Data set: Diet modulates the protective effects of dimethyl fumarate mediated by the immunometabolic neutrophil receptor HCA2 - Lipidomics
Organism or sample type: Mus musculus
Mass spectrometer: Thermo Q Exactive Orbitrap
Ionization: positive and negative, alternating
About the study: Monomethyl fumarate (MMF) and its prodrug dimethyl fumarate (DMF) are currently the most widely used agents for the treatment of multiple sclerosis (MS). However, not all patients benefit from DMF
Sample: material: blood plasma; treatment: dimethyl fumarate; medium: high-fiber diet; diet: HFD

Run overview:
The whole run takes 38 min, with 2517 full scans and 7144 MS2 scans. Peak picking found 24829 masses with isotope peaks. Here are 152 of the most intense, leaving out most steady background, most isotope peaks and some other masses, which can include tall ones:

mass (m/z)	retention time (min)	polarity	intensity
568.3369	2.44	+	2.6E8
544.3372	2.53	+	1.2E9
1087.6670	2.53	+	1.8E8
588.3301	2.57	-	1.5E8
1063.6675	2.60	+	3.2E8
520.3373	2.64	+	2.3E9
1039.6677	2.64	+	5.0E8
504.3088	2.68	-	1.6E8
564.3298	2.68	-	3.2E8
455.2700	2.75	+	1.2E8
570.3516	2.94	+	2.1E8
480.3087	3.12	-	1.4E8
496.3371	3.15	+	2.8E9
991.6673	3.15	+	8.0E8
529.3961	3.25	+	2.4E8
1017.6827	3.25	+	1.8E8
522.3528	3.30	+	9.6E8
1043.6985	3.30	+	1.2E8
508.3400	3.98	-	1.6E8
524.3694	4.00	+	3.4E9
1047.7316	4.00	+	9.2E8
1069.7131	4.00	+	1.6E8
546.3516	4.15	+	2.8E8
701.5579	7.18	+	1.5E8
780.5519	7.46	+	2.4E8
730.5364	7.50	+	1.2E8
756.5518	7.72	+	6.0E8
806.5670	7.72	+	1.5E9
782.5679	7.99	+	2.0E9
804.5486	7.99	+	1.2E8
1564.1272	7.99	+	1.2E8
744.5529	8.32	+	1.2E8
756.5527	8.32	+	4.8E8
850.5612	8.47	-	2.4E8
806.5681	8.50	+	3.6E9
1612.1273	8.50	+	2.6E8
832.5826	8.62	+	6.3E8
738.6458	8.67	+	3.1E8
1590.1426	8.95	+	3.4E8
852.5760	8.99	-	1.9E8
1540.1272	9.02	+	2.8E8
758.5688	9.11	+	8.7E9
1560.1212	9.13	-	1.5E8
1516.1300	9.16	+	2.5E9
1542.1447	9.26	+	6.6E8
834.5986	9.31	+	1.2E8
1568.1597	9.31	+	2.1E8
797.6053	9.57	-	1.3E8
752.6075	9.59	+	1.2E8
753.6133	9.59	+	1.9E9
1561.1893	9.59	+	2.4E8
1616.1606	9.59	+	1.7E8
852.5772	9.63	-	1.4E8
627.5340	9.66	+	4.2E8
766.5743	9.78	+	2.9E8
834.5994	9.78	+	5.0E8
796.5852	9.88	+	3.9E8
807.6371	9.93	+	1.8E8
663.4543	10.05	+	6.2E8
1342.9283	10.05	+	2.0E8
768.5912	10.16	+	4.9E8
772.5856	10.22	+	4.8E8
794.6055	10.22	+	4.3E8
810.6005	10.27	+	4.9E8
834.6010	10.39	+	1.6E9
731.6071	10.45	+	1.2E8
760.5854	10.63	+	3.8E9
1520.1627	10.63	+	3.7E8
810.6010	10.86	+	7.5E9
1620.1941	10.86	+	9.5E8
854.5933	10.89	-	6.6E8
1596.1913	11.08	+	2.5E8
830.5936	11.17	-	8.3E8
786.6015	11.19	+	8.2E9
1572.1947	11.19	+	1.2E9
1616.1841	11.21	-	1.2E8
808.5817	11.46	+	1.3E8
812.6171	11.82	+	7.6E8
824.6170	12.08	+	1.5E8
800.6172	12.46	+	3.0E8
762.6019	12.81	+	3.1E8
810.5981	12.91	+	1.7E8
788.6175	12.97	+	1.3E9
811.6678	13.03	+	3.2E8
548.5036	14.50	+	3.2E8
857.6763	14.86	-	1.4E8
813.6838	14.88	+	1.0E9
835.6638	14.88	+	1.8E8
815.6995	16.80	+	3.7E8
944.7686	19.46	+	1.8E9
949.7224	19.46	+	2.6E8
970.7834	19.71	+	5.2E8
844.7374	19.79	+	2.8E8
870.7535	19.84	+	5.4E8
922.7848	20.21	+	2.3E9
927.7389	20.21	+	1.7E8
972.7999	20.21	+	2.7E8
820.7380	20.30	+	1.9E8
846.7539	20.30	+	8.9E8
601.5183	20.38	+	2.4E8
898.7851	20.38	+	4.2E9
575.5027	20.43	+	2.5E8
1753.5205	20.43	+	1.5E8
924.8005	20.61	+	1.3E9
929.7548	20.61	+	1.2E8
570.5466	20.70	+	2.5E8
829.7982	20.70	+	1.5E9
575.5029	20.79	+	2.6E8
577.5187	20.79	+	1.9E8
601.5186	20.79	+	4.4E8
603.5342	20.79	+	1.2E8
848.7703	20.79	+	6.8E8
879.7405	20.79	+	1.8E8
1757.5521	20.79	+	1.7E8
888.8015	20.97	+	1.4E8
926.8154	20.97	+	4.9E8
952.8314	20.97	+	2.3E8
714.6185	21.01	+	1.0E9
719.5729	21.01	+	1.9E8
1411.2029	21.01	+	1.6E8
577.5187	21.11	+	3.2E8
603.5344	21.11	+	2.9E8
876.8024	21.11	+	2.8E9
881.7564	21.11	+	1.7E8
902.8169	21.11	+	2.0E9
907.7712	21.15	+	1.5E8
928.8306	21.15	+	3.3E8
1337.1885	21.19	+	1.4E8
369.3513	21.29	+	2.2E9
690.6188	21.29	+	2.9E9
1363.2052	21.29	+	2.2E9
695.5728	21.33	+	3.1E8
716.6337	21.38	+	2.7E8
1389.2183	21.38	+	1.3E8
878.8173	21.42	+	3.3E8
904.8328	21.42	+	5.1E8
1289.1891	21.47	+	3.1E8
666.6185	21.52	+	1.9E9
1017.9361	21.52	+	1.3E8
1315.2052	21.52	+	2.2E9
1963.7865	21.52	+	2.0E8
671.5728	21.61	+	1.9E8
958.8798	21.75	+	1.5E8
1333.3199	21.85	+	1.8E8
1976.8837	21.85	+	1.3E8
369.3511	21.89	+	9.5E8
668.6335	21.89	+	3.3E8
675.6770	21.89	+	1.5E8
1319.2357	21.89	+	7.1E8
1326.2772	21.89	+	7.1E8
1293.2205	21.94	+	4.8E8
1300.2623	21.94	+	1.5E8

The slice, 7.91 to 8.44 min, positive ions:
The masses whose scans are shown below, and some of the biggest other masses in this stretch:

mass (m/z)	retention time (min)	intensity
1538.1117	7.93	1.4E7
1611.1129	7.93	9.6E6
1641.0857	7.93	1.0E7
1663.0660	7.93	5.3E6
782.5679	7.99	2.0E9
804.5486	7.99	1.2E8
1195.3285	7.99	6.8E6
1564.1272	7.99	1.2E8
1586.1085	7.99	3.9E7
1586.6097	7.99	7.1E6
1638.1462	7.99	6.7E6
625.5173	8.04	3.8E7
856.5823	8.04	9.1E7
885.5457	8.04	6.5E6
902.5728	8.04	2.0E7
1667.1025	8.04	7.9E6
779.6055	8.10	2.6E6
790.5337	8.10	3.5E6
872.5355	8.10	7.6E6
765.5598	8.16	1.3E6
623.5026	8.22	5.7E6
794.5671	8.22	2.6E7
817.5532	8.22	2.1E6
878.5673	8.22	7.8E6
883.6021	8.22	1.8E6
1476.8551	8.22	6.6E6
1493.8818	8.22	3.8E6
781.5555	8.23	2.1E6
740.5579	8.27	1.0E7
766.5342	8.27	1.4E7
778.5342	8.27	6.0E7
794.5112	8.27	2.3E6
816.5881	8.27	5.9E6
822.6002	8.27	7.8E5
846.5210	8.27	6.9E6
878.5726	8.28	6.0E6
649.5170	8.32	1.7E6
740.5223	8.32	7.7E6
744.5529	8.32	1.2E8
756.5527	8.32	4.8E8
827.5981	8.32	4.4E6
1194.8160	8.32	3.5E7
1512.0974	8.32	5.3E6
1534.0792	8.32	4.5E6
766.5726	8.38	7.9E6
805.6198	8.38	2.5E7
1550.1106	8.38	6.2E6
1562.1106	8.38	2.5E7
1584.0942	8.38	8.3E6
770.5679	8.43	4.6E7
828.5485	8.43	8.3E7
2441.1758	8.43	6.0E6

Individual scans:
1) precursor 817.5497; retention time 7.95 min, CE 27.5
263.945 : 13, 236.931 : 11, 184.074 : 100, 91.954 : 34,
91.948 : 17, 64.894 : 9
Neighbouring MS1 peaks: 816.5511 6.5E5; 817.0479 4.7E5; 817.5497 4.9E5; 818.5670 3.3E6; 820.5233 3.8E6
Best ion formula, uncertain: C44H79N2NaO8P+. Another ion of the same compound would help confirm this.

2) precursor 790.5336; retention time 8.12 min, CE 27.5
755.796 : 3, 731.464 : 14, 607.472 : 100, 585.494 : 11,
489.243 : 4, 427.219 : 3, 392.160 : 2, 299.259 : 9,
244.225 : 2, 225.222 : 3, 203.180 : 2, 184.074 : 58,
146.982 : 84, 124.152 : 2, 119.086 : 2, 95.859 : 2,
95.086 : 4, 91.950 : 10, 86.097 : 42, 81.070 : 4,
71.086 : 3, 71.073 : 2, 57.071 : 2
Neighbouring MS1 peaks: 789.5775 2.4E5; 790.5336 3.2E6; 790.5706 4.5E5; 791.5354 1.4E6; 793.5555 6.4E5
Ion C43H78NNaO8P+, likely [M+Na]+ of C43H78NO8P; structure open. Class: Glycerophospholipids.
Peaks:
  m/z 86.097 C5H12N+
  m/z 95.086 C7H11+
  m/z 146.982 C2H5NaO4P+
  m/z 299.259 C18H35O3+
  m/z 731.464 C40H69NaO8P+ (loss of C3H9N)

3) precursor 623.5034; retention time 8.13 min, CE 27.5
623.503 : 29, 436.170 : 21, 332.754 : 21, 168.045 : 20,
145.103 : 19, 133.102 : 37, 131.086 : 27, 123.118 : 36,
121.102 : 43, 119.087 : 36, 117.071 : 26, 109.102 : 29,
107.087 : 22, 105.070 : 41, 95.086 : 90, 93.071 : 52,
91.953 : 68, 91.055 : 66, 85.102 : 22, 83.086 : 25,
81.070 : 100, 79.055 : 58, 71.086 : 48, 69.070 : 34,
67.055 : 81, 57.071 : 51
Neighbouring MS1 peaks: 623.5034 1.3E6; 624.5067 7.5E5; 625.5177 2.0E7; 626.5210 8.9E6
Best ion formula, uncertain: C41H67O4+.
Peaks:
  m/z 57.071 C4H9+
  m/z 67.055 C5H7+
  m/z 69.070 C5H9+
  m/z 71.086 C5H11+
  m/z 79.055 C6H7+
  m/z 81.070 C6H9+
  m/z 83.086 C6H11+
  m/z 85.102 C6H13+
  m/z 91.055 C7H7+
  m/z 93.071 C7H9+
  m/z 95.086 C7H11+
  m/z 105.070 C8H9+
  m/z 107.087 C8H11+
  m/z 109.102 C8H13+
  m/z 117.071 C9H9+
  m/z 119.087 C9H11+
  m/z 121.102 C9H13+
  m/z 123.118 C9H15+
  m/z 131.086 C10H11+
  m/z 133.102 C10H13+
  m/z 145.103 C11H13+
  m/z 623.503 C41H67O4+ precursor

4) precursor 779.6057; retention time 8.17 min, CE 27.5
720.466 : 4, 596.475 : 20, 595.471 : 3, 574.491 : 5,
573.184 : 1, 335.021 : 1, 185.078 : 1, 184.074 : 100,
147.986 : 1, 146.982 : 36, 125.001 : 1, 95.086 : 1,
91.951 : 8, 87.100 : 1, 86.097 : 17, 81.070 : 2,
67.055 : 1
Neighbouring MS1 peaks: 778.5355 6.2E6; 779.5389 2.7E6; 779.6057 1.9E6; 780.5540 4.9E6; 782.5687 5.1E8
A weak lead: SM 40:5;O2, C45H83N2O6P, [M+H]+. The spectrum may be mixed.
Peaks:
  m/z 86.097 C5H12N+
  m/z 184.074 C5H15NO4P+

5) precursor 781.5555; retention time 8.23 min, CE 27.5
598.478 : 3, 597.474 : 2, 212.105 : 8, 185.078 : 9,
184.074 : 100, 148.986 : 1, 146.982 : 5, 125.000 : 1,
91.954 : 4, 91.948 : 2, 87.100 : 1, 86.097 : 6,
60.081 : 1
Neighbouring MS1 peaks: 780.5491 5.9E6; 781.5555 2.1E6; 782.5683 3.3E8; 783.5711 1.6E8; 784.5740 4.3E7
Likely the lipid PC 36:5 (C44H78NO8P, [M+H]+). The selected precursor is its M+1 isotope peak.

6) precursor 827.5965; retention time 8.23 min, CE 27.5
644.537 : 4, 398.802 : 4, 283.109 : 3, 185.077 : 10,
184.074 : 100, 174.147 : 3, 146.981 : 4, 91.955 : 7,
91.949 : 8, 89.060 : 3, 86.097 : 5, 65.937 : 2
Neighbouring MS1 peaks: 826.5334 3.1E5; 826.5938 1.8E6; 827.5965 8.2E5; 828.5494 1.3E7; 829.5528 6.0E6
Likely the lipid PC 38:4;O (C46H84NO9P, [M+H]+). The selected precursor is its M+1 isotope peak.

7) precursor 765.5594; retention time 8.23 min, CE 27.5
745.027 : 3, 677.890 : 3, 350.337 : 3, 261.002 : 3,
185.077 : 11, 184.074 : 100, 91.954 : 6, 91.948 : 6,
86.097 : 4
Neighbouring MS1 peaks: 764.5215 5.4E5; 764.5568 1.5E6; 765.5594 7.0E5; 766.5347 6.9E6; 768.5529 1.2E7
A weak lead: PC O-36:6, C44H78NO7P, [M+H]+. The selected precursor is its M+1 isotope peak.

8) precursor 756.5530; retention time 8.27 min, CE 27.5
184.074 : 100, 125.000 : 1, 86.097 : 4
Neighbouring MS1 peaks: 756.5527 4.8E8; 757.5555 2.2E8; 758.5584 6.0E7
Ion C42H79NO8P+, likely [M+H]+ of C42H78NO8P; structure open. Class: Glycerophospholipids.
Peaks:
  m/z 184.074 C5H15NO4P+

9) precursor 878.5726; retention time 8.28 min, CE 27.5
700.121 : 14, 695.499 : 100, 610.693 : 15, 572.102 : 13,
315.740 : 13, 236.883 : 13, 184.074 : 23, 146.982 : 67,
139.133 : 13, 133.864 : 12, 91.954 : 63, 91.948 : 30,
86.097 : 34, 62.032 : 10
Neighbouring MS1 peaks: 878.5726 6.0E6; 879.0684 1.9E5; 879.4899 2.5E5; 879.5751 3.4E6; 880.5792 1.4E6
A weak lead: PC 42:9, C50H82NO8P, [M+Na]+. Another ion of the same compound would help confirm this.
Peaks:
  m/z 86.097 C5H12N+
  m/z 146.982 C2H5NaO4P+

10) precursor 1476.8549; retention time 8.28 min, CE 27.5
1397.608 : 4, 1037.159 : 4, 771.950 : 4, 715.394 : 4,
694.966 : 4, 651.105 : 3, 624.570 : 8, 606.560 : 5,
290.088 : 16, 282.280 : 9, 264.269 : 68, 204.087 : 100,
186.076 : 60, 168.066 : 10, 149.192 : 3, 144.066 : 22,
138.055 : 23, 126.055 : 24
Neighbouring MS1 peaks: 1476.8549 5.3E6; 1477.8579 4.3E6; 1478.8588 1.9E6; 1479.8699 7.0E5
Ion C73H126N3O27+, likely [M+H]+ of C73H125N3O27; structure open. Class: Sphingolipids.
Peaks:
  m/z 126.055 C6H8NO2+
  m/z 138.055 C7H8NO2+
  m/z 144.066 C6H10NO3+
  m/z 168.066 C8H10NO3+
  m/z 186.076 C8H12NO4+
  m/z 204.087 C8H14NO5+
  m/z 264.269 C18H34N+
  m/z 282.280 C18H36NO+
  m/z 290.088 C11H16NO8+

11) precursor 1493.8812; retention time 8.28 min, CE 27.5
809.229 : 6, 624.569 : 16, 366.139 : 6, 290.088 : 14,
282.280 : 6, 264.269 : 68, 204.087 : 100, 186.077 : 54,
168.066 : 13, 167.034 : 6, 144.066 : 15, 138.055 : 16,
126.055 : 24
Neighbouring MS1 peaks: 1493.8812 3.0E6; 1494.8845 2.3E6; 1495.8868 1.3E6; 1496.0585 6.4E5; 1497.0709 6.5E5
Appears at about the same time as scan 10, and the two masses fit one molecule, C73H125N3O27, as [M+H]+ there and [M+NH4]+ here. So this ion is probably C73H129N4O27+.
Peaks:
  m/z 126.055 C6H8NO2+
  m/z 138.055 C7H8NO2+
  m/z 144.066 C6H10NO3+
  m/z 168.066 C8H10NO3+
  m/z 186.077 C8H12NO4+
  m/z 204.087 C8H14NO5+
  m/z 264.269 C18H34N+
  m/z 282.280 C18H36NO+
  m/z 290.088 C11H16NO8+

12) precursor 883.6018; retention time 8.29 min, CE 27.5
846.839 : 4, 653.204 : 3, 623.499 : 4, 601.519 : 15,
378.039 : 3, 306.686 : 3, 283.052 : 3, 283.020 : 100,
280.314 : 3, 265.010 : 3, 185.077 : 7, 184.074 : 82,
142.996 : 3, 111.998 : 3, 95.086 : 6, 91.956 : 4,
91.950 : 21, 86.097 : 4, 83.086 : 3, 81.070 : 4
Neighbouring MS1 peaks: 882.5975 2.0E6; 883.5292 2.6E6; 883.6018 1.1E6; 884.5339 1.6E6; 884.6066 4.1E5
Likely the lipid PC 44:10 (C52H84NO8P, [M+H]+). The selected precursor is its M+1 isotope peak. The spectrum may be mixed.

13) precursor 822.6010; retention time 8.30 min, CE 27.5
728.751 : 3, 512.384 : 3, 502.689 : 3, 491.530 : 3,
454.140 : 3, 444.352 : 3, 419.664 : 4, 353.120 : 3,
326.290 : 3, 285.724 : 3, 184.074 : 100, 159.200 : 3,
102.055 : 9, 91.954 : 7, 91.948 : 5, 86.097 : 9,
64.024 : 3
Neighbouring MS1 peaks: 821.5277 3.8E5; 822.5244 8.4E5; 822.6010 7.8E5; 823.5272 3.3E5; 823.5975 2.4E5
Ion C47H85NO8P+, likely [M+H]+ of C47H84NO8P; structure open. Class: Glycerophospholipids. The spectrum may be mixed.
Peaks:
  m/z 86.097 C5H12N+
  m/z 102.055 C4H8NO2+
  m/z 184.074 C5H15NO4P+

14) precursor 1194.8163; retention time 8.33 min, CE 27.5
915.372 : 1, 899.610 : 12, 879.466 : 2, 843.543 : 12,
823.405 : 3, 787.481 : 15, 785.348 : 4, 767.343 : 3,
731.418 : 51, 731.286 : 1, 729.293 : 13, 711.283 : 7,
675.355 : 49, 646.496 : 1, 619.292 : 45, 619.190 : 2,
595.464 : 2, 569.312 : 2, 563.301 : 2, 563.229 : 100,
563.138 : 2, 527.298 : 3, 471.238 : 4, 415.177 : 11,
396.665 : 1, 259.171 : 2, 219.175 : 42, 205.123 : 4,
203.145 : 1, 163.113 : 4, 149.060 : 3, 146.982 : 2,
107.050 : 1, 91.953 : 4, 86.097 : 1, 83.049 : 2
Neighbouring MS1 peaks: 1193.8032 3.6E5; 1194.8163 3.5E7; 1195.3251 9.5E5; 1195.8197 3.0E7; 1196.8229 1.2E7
Best ion formula, uncertain: C73H112NO12+.
Peaks:
  m/z 163.113 C11H15O+
  m/z 205.123 C13H17O2+
  m/z 219.175 C15H23O+
  m/z 415.177 C23H27O7+
  m/z 471.238 C27H35O7+
  m/z 675.355 C40H51O9+
  m/z 729.293 C41H45O12+
  m/z 731.418 C44H59O9+
  m/z 787.481 C48H67O9+
  m/z 843.543 C52H75O9+
  m/z 899.610 C56H83O9+

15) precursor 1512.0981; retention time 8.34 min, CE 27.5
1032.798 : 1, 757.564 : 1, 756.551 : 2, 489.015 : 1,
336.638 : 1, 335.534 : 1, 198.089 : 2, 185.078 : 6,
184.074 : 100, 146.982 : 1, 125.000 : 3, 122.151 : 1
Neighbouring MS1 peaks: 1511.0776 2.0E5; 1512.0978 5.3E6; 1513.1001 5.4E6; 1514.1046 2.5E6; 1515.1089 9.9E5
Appears at about the same time as scan 8, and the two masses fit one molecule, C42H78NO8P, as [M+H]+ there and [2M+H]+ here. Likely the lipid PC 34:3 (C42H78NO8P, [2M+H]+). Another ion of the same compound would help confirm this.
Peaks:
  m/z 184.074 C5H15NO4P+

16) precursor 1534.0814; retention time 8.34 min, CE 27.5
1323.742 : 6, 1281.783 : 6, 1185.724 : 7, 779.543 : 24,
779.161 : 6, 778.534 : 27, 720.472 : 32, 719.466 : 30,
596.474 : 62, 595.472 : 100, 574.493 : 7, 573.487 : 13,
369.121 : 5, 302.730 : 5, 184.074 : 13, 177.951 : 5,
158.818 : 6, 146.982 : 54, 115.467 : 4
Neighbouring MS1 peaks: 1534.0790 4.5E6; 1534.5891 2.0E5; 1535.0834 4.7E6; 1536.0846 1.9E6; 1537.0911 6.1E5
Comes out with scan 15, and together they fit one molecule, C42H78NO8P, as [2M+H]+ there and [2M+Na]+ here. The ion is then C84H156N2NaO16P2+.

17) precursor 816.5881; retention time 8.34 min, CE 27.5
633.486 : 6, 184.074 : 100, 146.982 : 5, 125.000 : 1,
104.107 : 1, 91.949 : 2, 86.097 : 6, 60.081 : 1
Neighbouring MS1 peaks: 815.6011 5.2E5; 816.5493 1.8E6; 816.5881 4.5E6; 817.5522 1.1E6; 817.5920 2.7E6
Best ion formula, uncertain: C46H84NNaO7P+. Class: Glycerophospholipids.
Peaks:
  m/z 86.097 C5H12N+
  m/z 146.982 C2H5NaO4P+

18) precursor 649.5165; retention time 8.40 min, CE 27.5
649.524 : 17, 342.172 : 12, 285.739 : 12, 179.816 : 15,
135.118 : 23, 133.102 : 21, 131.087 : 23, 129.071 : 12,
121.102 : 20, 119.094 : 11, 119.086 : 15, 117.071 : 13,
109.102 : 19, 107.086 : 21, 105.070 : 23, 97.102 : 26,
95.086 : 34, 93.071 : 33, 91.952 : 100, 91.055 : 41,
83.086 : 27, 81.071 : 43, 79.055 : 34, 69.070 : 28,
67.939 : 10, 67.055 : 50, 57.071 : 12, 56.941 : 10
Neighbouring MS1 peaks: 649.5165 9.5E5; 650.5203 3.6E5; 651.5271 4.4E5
Ion formula C43H69O4+; adduct and structure open. Class: Glycerolipids.
Peaks:
  m/z 57.071 C4H9+
  m/z 67.055 C5H7+
  m/z 69.070 C5H9+
  m/z 79.055 C6H7+
  m/z 81.071 C6H9+
  m/z 83.086 C6H11+
  m/z 91.055 C7H7+
  m/z 93.071 C7H9+
  m/z 95.086 C7H11+
  m/z 97.102 C7H13+
  m/z 105.070 C8H9+
  m/z 107.086 C8H11+
  m/z 109.102 C8H13+
  m/z 117.071 C9H9+
  m/z 119.086 C9H11+
  m/z 121.102 C9H13+
  m/z 129.071 C10H9+
  m/z 131.087 C10H11+
  m/z 133.102 C10H13+
  m/z 135.118 C10H15+
  m/z 649.524 C43H69O4+ precursor

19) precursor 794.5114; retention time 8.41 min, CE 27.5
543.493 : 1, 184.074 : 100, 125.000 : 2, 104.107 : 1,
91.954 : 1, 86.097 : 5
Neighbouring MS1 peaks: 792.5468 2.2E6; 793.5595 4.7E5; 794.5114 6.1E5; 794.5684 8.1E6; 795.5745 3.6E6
Elutes with scan 8, and together they fit one molecule, C42H78NO8P, as [M+H]+ there and [M+K]+ here. A weak lead: PC 34:3, C42H78NO8P, [M+K]+. Another ion of the same compound would help confirm this. The spectrum may be mixed.
Peaks:
  m/z 86.097 C5H12N+

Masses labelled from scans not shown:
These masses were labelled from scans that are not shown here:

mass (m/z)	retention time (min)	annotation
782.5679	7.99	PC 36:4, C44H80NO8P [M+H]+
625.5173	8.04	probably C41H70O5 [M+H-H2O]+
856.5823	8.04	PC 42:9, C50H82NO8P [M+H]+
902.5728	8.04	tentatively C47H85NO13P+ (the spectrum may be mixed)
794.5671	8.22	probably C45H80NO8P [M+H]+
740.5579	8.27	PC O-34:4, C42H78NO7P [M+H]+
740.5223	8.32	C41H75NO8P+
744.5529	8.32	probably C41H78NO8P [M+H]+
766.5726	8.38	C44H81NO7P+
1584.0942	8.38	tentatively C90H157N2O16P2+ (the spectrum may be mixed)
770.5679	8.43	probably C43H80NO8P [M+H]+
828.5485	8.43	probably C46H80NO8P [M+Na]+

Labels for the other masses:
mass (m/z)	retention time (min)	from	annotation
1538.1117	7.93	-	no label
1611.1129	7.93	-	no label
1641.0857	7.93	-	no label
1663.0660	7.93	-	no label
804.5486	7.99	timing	probably [M+Na]+ of the molecule that gives 782.5679 (PC 36:4)
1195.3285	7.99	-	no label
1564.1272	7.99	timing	probably [2M+H]+ of the molecule that gives 782.5679 (PC 36:4)
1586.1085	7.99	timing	probably [2M+Na]+ of the molecule that gives 782.5679 (PC 36:4)
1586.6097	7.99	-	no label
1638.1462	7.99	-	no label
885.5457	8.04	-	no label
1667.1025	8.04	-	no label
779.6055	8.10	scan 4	tentatively SM 40:5;O2, C45H83N2O6P [M+H]+ (the spectrum may be mixed)
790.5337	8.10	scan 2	probably C43H78NO8P [M+Na]+
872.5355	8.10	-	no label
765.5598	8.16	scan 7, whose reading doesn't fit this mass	no label
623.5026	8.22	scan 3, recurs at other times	tentatively C41H67O4+ (perhaps background, or a peak's tail)
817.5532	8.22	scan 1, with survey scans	probably an isotope peak of 816.5494, and not the ion that its scan alone suggests
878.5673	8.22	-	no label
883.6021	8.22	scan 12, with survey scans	probably an isotope peak of 882.5977
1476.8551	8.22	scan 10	probably C73H125N3O27 [M+H]+
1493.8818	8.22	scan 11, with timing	probably [M+NH4]+ of the molecule that gives 1476.8551 (C73H125N3O27)
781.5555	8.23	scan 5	perhaps an isotope peak of C44H79NO8P+
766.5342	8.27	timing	probably [M+Na]+ of the molecule that gives 744.5529 (C41H78NO8P)
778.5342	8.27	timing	probably [M+Na]+ of the molecule that gives 794.5112 (tentatively PC 34:3)
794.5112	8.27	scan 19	tentatively PC 34:3, C42H78NO8P [M+K]+ (the spectrum may be mixed)
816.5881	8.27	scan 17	tentatively C46H84NNaO7P+
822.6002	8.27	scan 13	probably C47H84NO8P [M+H]+ (the spectrum may be mixed)
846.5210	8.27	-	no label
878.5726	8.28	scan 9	tentatively PC 42:9, C50H82NO8P [M+Na]+
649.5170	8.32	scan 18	C43H69O4+
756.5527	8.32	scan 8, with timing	probably [M+H]+ of the molecule that gives 1512.0974 (likely PC 34:3)
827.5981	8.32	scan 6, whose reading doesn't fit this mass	no label
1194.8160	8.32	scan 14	tentatively C73H112NO12+
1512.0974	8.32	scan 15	likely PC 34:3, C42H78NO8P [2M+H]+
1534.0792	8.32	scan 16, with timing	probably [2M+Na]+ of the molecule that gives 1512.0974 (likely PC 34:3)
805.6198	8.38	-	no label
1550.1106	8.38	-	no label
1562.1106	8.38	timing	probably [2M+Na]+ of the molecule that gives 770.5679 (C43H80NO8P)
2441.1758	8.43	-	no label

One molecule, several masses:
- At 7.99 min, 4 masses probably come from one molecule, PC 36:4 (C44H80NO8P): 782.5679 [M+H]+, 804.5486 [M+Na]+, 1564.1272 [2M+H]+ and 1586.1085 [2M+Na]+.
- At 8.22 min, 2 masses probably come from one molecule, C73H125N3O27: 1476.8551 [M+H]+ and 1493.8818 [M+NH4]+.
- At 8.27 min, 2 masses probably come from one molecule, tentatively PC 34:3 (C42H78NO8P): 794.5112 [M+K]+ and 778.5342 [M+Na]+.
- At 8.32 min, 3 masses probably come from one molecule, likely PC 34:3 (C42H78NO8P): 1512.0974 [2M+H]+, 756.5527 [M+H]+ and 1534.0792 [2M+Na]+.
- At 8.32 min, 2 masses probably come from one molecule, C41H78NO8P: 744.5529 [M+H]+ and 766.5342 [M+Na]+.
- At 8.43 min, 2 masses probably come from one molecule, C43H80NO8P: 770.5679 [M+H]+ and 1562.1106 [2M+Na]+.